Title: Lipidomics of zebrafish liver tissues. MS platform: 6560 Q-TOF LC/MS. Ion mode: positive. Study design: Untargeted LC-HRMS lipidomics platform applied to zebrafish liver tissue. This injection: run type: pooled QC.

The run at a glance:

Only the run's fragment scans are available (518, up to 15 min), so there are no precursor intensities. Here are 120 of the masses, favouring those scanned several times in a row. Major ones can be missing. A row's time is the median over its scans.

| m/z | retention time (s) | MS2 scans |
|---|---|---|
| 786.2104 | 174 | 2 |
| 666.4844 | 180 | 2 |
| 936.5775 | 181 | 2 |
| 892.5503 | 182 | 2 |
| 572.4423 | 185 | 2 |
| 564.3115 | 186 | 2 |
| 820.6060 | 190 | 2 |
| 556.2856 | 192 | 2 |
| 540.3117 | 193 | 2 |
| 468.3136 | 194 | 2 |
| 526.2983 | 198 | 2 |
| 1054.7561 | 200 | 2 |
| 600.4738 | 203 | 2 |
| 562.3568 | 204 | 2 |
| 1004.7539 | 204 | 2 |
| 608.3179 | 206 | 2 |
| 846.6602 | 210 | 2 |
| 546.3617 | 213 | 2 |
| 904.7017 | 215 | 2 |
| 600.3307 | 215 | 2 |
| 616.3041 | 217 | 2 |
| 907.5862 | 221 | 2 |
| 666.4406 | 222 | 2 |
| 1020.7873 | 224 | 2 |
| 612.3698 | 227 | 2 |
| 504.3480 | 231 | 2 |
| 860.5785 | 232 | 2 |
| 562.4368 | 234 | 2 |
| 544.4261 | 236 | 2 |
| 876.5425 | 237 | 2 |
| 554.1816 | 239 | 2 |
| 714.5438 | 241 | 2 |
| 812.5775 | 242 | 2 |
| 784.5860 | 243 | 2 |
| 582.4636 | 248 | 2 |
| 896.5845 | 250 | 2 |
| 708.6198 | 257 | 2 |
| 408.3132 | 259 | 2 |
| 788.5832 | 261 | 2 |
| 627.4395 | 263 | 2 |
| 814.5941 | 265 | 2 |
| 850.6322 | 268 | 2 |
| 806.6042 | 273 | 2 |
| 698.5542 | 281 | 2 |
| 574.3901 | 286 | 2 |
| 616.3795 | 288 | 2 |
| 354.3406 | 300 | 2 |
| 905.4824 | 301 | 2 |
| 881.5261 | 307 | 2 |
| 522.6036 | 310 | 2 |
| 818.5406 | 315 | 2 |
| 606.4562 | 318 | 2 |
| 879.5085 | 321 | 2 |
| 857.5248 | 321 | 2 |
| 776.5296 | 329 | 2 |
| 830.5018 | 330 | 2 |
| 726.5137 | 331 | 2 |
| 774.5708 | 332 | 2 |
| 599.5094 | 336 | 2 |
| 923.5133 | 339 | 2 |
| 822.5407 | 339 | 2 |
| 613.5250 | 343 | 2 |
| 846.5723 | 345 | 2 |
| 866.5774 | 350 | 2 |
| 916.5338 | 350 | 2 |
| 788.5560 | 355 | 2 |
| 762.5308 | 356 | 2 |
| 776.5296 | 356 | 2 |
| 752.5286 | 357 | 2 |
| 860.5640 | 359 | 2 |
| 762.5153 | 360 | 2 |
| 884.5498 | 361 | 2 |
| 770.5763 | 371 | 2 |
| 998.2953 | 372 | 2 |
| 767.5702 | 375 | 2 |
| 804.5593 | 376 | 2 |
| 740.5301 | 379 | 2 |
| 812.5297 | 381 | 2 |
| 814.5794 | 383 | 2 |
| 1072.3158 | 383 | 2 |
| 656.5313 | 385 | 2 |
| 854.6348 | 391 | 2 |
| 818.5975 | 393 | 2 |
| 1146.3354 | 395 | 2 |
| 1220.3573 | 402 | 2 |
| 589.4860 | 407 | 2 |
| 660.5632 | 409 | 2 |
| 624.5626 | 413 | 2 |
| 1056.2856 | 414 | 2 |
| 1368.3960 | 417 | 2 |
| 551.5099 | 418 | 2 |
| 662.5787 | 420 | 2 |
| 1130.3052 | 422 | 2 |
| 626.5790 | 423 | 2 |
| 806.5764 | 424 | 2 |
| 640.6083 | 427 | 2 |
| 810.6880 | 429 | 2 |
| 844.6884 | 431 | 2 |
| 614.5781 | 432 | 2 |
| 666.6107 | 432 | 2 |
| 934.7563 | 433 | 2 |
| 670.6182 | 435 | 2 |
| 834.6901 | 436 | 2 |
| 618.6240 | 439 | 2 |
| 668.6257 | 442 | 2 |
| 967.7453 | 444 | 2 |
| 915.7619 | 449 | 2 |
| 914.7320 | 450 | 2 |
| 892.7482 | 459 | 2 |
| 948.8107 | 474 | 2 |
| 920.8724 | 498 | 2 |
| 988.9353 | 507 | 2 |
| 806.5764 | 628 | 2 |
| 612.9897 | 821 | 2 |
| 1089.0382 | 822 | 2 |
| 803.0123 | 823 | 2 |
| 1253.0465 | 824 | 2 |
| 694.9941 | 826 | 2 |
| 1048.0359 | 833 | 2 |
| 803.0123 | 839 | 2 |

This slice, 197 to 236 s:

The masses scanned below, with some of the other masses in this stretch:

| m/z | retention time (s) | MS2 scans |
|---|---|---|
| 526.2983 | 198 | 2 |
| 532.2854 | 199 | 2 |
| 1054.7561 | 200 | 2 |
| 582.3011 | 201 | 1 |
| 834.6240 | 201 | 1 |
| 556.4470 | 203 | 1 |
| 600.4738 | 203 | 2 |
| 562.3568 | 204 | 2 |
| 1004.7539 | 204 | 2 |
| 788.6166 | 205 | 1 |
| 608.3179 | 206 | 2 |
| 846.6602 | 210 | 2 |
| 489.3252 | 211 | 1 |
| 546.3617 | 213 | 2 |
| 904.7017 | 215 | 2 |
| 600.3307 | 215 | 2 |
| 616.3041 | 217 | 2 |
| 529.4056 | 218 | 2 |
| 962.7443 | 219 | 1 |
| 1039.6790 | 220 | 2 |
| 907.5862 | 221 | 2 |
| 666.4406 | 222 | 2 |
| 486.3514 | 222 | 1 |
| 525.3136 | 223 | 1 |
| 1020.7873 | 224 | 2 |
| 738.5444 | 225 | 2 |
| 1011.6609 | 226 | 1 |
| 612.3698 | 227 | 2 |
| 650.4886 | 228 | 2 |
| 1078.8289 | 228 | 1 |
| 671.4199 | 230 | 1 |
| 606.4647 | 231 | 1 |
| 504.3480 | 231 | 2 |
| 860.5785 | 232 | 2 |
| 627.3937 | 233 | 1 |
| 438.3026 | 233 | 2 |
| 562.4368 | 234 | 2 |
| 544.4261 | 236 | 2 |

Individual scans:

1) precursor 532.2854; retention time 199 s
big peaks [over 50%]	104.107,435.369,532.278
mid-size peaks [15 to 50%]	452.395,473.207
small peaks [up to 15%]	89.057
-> Neutral losses: C3H9N to 473.207. Low-mass fragments fit 104.107 C5H14NO+. Commonly read as 104.107 (choline), though other structures fit. Formula: undetermined. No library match.

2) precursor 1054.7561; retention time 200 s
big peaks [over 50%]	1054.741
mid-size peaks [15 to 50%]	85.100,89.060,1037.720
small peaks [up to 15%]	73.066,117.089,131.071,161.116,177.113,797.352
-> Neutral losses: NH3 to 1037.720. Low-mass fragments fit 131.071 C6H11O3+, 89.060 C4H9O2+, 85.100 C6H13+, 73.066 C4H9O+. Commonly read as 89.060 (polyethylene glycol unit), though other structures fit. Formula: undetermined. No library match.

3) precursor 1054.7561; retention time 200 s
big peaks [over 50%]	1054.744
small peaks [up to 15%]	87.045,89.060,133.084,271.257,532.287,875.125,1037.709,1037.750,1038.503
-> Low-mass fragments fit 89.060 C4H9O2+, 87.045 C4H7O2+. Commonly read as 89.060 (polyethylene glycol unit), though other structures fit. Formula: undetermined. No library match.

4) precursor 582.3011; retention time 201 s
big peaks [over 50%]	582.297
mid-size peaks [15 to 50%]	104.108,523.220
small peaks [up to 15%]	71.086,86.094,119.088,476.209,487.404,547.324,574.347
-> Neutral losses: C3H9N to 523.220. Low-mass fragments fit 104.108 C5H14NO+, 71.086 C5H11+. Commonly read as 104.108 (choline), though other structures fit. Formula: undetermined. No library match.

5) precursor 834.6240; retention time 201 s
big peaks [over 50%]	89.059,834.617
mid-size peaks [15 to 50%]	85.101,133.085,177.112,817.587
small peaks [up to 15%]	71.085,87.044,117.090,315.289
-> Tentatively CCCCCCCCCCCCCOCCOCCOCCOCCOCCOCCOCCOCCOCCOCCOCCOCCOCCOCCO or a related isomer (C41H84O15, [M+NH4]+). Likely class: Organooxygen compounds.
Ranked candidates for C41H84O15 [M+NH4]+:
- CCCCCCCCCCCCCOCCOCCOCCOCCOCCOCCOCCOCCOCCOCCOCCOCCOCCOCCO: 0.37
- CC(C)CCCCCCCCCCOCCOCCOCCOCCOCCOCCOCCOCCOCCOCCOCCOCCOCCOCCO: 0.05
- other: 0.58
Assigned peaks:
- 834.617: C41H88NO15+ (precursor)
- 817.587: C41H85O15+ (loss of NH3)
- 315.289: C19H39O3+
- 177.112: C8H17O4+
- 133.085: C6H13O3+
- 117.090: C6H13O2+
- 89.059: C4H9O2+
- 87.044: C4H7O2+
- 85.101: C6H13+
- 71.085: C5H11+

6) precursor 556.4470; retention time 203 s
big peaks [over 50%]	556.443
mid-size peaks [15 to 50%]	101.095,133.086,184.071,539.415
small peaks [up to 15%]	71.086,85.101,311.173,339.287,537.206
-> Neutral losses: NH3 to 539.415. Low-mass fragments fit 85.101 C6H13+, 71.086 C5H11+. Formula: undetermined. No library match.

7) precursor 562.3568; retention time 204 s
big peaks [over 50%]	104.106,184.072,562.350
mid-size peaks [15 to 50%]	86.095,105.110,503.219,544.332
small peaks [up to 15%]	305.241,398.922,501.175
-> A weak lead: PC 20:2, C28H52NO8P, [M+H]+. This scan alone may not settle the call.
Assigned peaks:
- 562.350: C28H53NO8P+ (precursor)
- 104.106: C5H14NO+

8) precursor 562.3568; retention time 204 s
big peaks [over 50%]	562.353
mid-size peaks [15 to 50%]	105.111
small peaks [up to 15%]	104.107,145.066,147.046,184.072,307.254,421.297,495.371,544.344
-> Tentative composition C28H53NO8P+. This scan alone may not settle the call.

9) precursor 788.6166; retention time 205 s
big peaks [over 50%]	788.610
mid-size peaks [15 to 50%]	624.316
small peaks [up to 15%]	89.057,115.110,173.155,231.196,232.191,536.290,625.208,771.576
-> Tentative composition C40H86NO13+. This scan alone may not settle the call.

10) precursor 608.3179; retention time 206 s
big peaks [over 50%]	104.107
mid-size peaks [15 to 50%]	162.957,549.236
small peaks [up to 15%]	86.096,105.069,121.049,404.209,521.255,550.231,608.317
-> Neutral losses: C3H9N to 549.236. Low-mass fragments fit 104.107 C5H14NO+, 86.096 C5H12N+. Commonly read as 104.107 (choline), though other structures fit. Formula: undetermined. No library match.

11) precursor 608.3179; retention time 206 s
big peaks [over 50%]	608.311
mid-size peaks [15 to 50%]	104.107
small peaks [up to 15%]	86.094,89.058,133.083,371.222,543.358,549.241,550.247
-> Neutral losses: C3H9N to 549.241. Low-mass fragments fit 104.107 C5H14NO+. Commonly read as 104.107 (choline), though other structures fit. Formula: undetermined. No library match.

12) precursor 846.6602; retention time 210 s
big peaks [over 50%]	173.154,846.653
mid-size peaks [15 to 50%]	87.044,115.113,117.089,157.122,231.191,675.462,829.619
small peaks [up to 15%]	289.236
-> C43H92NO14+; most likely C43H88O14 as [M+NH4]+. No structure assigned. Likely class: Organooxygen compounds. This scan alone may not settle the call.
Ranked candidates for C43H88O14 [M+NH4]+:
- CCCCOCC(C)OCC(C)OCC(C)OCC(C)OCC(C)OCC(C)OCC(C)OCC(C)OCC(C)OCC(C)OCC(C)OCC(C)OCC(C)O (in silico): 0.12
- CCCCOC(C)COC(C)COC(C)COC(C)COC(C)COC(C)COC(C)COC(C)COC(C)COC(C)COC(C)COC(C)COC(C)CO: 0.07
- other: 0.81
Assigned peaks:
- 846.653: C43H92NO14+ (precursor)
- 829.619: C43H89O14+ (loss of NH3)
- 289.236: C16H33O4+
- 173.154: C10H21O2+
- 157.122: C9H17O2+
- 87.044: C4H7O2+

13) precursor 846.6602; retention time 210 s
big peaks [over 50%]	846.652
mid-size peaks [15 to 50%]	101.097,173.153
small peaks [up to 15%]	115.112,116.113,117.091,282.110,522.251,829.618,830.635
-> C43H92NO14+; most likely C43H88O14 as [M+NH4]+. No structure assigned. Likely class: Organooxygen compounds.
Ranked candidates for C43H88O14 [M+NH4]+:
- CCCCOCC(C)OCC(C)OCC(C)OCC(C)OCC(C)OCC(C)OCC(C)OCC(C)OCC(C)OCC(C)OCC(C)OCC(C)OCC(C)O (in silico): 0.17
- CCCCOC(C)COC(C)COC(C)COC(C)COC(C)COC(C)COC(C)COC(C)COC(C)COC(C)COC(C)COC(C)COC(C)CO: 0.09
- other: 0.74
Assigned peaks:
- 846.652: C43H92NO14+ (precursor)
- 829.618: C43H89O14+ (loss of NH3)
- 282.110: C14H18O6+•
- 173.153: C10H21O2+
- 117.091: C6H13O2+
- 115.112: C7H15O+
- 101.097: C6H13O+

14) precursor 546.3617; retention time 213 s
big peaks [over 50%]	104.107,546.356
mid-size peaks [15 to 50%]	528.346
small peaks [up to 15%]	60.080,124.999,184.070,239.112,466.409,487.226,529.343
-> Probably LPC 20:3, C28H52NO7P, as [M+H]+.
Assigned peaks:
- 546.356: C28H53NO7P+ (precursor)
- 528.346: C28H51NO6P+ (loss of H2O)
- 124.999: C2H6O4P+
- 104.107: C5H14NO+
- 60.080: C3H10N+

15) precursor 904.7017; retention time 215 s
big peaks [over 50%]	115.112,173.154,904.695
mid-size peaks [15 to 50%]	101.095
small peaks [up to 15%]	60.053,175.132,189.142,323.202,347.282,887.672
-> Tentative composition C46H98NO15+.
Ranked candidates for C46H94O15 [M+NH4]+:
- CCCCOCC(C)OCC(C)OCC(C)OCC(C)OCC(C)OCC(C)OCC(C)OCC(C)OCC(C)OCC(C)OCC(C)OCC(C)OCC(C)OCC(C)O: 0.43
- CCCCOC(C)COC(C)COC(C)COC(C)COC(C)COC(C)COC(C)COC(C)COC(C)COC(C)COC(C)COC(C)COC(C)COC(C)CO: 0.09
- other: 0.48
Assigned peaks:
- 904.695: C46H98NO15+ (precursor)
- 323.202: C22H27O2+
- 175.132: C9H19O3+
- 173.154: C10H21O2+
- 115.112: C7H15O+

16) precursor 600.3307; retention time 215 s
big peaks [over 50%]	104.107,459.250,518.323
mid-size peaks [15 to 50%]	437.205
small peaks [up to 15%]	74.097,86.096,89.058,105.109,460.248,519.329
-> Low-mass fragments fit 104.107 C5H14NO+, 86.096 C5H12N+, 74.097 C4H12N+. Commonly read as 104.107 (choline), though other structures fit. Formula: undetermined. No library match.

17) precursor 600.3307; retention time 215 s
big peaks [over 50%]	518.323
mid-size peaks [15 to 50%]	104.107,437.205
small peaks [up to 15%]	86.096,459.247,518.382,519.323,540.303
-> Neutral losses: C2H4O2 to 540.303. Low-mass fragments fit 104.107 C5H14NO+, 86.096 C5H12N+. Commonly read as 104.107 (choline), though other structures fit. Formula: undetermined. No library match.

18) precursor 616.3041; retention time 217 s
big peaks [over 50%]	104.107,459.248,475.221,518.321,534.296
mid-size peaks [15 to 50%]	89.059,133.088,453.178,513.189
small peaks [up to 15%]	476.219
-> Neutral losses: H3PO4 to 518.321. Low-mass fragments fit 104.107 C5H14NO+, 89.059 C4H9O2+. Commonly read as 104.107 (choline), 89.059 (polyethylene glycol unit), though other structures fit. Formula: undetermined. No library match.

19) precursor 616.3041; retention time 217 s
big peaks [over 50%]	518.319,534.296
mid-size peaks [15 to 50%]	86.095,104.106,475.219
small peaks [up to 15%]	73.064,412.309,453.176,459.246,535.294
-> Neutral losses: H3PO4 to 518.319. Low-mass fragments fit 104.106 C5H14NO+. Commonly read as 104.106 (choline), though other structures fit. Formula: undetermined. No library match.

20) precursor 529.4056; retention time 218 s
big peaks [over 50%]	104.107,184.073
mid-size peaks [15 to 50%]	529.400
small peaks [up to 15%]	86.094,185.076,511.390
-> Neutral losses: H2O to 511.390. Low-mass fragments fit 104.107 C5H14NO+. Commonly read as 104.107 (choline), though other structures fit. Formula: undetermined. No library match.

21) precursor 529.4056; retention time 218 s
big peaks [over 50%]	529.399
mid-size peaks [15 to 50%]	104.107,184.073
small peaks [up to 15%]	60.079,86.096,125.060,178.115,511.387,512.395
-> Low-mass fragments fit 104.107 C5H14NO+, 86.096 C5H12N+. Commonly read as 104.107 (choline), though other structures fit. Tentative formulas, best first: C32H53N2O4+, score 0.10. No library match.

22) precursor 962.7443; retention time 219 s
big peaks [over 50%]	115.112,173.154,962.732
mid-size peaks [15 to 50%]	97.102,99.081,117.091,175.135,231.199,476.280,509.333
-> Low-mass fragments fit 173.154 C10H21O2+, 99.081 C6H11O+, 97.102 C7H13+. Formula: undetermined. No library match.

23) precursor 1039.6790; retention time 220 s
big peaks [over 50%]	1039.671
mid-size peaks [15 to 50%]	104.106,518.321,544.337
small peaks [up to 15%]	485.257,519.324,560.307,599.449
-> Tentative composition C52H101N2O14P2+. This ion alone may not settle the call.

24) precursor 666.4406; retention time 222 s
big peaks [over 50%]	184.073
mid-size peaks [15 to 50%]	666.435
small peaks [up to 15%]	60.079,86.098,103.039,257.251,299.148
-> A weak lead: PC 25:1;O2, C33H64NO10P, [M+H]+.
Assigned peaks:
- 666.435: C33H65NO10P+ (precursor)
- 299.148: C15H23O6+
- 184.073: C5H15NO4P+
- 103.039: C4H7O3+

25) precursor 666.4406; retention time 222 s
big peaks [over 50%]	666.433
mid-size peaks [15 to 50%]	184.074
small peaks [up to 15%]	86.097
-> Tentative composition C33H65NO10P+. Likely class: Glycerophospholipids.
Assigned peaks:
- 666.433: C33H65NO10P+ (precursor)
- 184.074: C5H15NO4P+

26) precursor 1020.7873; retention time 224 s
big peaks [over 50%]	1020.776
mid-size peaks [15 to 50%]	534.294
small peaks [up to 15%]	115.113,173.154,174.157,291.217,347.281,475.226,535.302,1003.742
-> Low-mass fragments fit 173.154 C10H21O2+, 115.113 C7H15O+. Formula: undetermined. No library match.

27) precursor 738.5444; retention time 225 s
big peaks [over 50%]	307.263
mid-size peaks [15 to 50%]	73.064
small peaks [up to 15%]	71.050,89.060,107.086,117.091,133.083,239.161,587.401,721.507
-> Tentatively CCCCCC=CCC=CCCCCCCCC(=O)OCCOCCOCCOCCOCCOCCOCCOCCOCCOCCO or a related isomer (C38H72O12, [M+NH4]+). This scan alone may not settle the call.
Assigned peaks:
- 721.507: C38H73O12+ (loss of NH3)
- 587.401: C28H59O12+
- 307.263: C20H35O2+
- 117.091: C6H13O2+
- 107.086: C8H11+
- 89.060: C4H9O2+
- 71.050: C4H7O+

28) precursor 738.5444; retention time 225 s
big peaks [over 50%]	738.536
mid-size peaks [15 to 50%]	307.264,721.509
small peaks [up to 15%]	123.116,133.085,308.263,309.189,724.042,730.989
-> Tentatively CCCCCC=CCC=CCCCCCCCC(=O)OCCOCCOCCOCCOCCOCCOCCOCCOCCOCCO or a related isomer (C38H72O12, [M+NH4]+). This scan alone may not settle the call.
Assigned peaks:
- 738.536: C38H76NO12+ (precursor)
- 721.509: C38H73O12+ (loss of NH3)
- 309.189: C14H29O7+
- 307.264: C20H35O2+
- 123.116: C9H15+

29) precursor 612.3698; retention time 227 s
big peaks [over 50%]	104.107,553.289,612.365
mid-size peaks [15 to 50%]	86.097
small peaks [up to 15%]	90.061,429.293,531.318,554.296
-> Probably PC 22:2, C30H56NO8P, as [M+Na]+.
Assigned peaks:
- 612.365: C30H56NNaO8P+ (precursor)
- 553.289: C27H47NaO8P+ (loss of C3H9N)
- 104.107: C5H14NO+
- 86.097: C5H12N+

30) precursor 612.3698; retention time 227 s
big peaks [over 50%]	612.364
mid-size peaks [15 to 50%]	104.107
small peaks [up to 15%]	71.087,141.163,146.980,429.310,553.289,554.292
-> Probably PC 22:2, C30H56NO8P, as [M+Na]+. This ion alone may not settle the call.
Assigned peaks:
- 612.364: C30H56NNaO8P+ (precursor)
- 553.289: C27H47NaO8P+ (loss of C3H9N)
- 141.163: C10H21+
- 104.107: C5H14NO+

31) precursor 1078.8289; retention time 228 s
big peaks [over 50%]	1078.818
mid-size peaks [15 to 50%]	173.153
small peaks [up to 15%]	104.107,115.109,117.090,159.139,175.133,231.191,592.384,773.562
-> Low-mass fragments fit 159.139 C9H19O2+, 104.107 C5H14NO+. Commonly read as 104.107 (choline), though other structures fit. Formula: undetermined. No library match.

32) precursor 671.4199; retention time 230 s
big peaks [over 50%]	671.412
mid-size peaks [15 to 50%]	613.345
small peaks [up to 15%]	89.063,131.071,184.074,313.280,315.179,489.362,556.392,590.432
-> Tentative composition C34H64KO10+. This ion alone may not settle the call.

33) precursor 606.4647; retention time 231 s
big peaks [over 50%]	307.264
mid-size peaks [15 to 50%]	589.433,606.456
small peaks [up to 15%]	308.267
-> Tentative composition C30H65NNaO9+. This ion alone may not settle the call.
Assigned peaks:
- 606.456: C30H65NNaO9+ (precursor)
- 307.264: C20H35O2+

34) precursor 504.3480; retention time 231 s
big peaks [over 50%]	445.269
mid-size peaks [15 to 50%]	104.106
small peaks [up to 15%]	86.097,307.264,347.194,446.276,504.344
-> A weak lead: LPC O-16:0, C24H52NO6P, [M+Na]+. This scan alone may not settle the call.
Assigned peaks:
- 504.344: C24H52NNaO6P+ (precursor)
- 445.269: C21H43NaO6P+ (loss of C3H9N)
- 347.194: C15H33NaO5P+
- 86.097: C5H12N+

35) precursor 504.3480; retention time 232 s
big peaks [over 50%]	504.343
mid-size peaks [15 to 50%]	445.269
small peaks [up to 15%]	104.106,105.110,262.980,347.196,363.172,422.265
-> A weak lead: LPC O-16:0, C24H52NO6P, [M+Na]+.
Assigned peaks:
- 504.343: C24H52NNaO6P+ (precursor)
- 445.269: C21H43NaO6P+ (loss of C3H9N)
- 347.196: C15H33NaO5P+
- 104.106: C5H14NO+

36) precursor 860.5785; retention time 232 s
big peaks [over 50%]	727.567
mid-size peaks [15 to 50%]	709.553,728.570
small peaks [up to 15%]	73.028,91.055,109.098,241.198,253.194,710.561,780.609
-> Low-mass fragments fit 91.055 C7H7+, 73.028 C3H5O2+. Formula: undetermined. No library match.

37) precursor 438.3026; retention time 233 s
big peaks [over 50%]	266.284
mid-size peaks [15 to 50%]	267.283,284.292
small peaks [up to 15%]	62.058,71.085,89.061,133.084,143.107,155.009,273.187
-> Probably LPE O-16:1, C21H44NO6P, as [M+H]+. This scan alone may not settle the call.
Assigned peaks:
- 266.284: C18H36N+
- 143.107: C8H15O2+
- 71.085: C5H11+

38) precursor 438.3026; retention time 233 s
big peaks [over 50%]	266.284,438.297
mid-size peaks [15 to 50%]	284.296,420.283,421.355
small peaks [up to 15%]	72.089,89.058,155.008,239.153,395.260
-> Composition C21H45NO6P+; not identified further. This scan alone may not settle the call.

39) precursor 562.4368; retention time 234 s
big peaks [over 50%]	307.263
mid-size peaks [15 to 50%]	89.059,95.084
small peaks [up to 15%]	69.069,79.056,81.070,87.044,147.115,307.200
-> Tentatively CCCCCC=CCC=CCCCCCCCC(=O)OCCOCCOCCOCCOCCOCCO or a related isomer (C30H56O8, [M+NH4]+). Likely class: Fatty Acyls.
Assigned peaks:
- 307.263: C20H35O2+
- 87.044: C4H7O2+
- 81.070: C6H9+
- 69.069: C5H9+

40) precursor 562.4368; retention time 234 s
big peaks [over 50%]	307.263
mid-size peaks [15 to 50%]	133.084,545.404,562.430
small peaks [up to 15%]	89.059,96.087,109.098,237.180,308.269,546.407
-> Tentatively CCCCCC=CCC=CCCCCCCCC(=O)OCCOCCOCCOCCOCCOCCO or a related isomer (C30H56O8, [M+NH4]+). Likely class: Fatty Acyls.
Assigned peaks:
- 562.430: C30H60NO8+ (precursor)
- 545.404: C30H57O8+ (loss of NH3)
- 307.263: C20H35O2+

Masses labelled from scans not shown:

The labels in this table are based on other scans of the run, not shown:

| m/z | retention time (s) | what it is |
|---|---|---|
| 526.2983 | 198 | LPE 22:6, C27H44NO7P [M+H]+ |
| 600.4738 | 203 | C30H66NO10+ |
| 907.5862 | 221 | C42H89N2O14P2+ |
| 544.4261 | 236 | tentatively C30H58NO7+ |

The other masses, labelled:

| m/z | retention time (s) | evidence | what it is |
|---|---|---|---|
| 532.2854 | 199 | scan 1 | unknown |
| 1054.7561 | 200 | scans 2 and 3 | unknown |
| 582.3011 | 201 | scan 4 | unknown |
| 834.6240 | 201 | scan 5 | tentatively CCCCCCCCCCCCCOCCOCCOCCOCCOCCOCCOCCOCCOCCOCCOCCOCCOCCOCCO or an isomer, C41H84O15 [M+NH4]+, usually a lab contaminant |
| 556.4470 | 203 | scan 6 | unknown |
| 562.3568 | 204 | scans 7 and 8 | tentatively PC 20:2, C28H52NO8P [M+H]+ |
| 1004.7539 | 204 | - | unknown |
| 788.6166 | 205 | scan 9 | tentatively C40H86NO13+ |
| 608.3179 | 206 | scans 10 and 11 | unknown |
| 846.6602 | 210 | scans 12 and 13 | probably C43H88O14 [M+NH4]+ |
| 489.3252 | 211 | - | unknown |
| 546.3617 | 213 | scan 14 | likely LPC 20:3, C28H52NO7P [M+H]+ |
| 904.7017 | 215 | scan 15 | tentatively C46H98NO15+ |
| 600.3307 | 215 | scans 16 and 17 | unknown |
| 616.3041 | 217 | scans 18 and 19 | unknown |
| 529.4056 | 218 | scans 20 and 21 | unknown |
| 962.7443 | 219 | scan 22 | unknown |
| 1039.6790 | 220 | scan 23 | tentatively C52H101N2O14P2+ |
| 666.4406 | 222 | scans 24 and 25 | tentatively PC 25:1;O2, C33H64NO10P [M+H]+ |
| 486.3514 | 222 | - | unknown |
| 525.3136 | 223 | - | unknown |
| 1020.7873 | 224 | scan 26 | unknown |
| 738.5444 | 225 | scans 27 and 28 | tentatively CCCCCC=CCC=CCCCCCCCC(=O)OCCOCCOCCOCCOCCOCCOCCOCCOCCOCCO or an isomer, C38H72O12 [M+NH4]+, usually a lab contaminant |
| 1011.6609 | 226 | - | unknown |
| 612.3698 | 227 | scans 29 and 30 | likely PC 22:2, C30H56NO8P [M+Na]+ |
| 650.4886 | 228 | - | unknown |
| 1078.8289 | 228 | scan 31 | unknown |
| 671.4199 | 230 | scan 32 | tentatively C34H64KO10+ |
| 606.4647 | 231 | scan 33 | tentatively C30H65NNaO9+ |
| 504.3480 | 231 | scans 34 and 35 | tentatively LPC O-16:0, C24H52NO6P [M+Na]+ |
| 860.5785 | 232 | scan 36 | unknown |
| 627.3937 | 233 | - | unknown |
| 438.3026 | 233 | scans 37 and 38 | likely LPE O-16:1, C21H44NO6P [M+H]+ |
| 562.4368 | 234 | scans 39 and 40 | tentatively CCCCCC=CCC=CCCCCCCCC(=O)OCCOCCOCCOCCOCCOCCO or an isomer, C30H56O8 [M+NH4]+, usually a lab contaminant |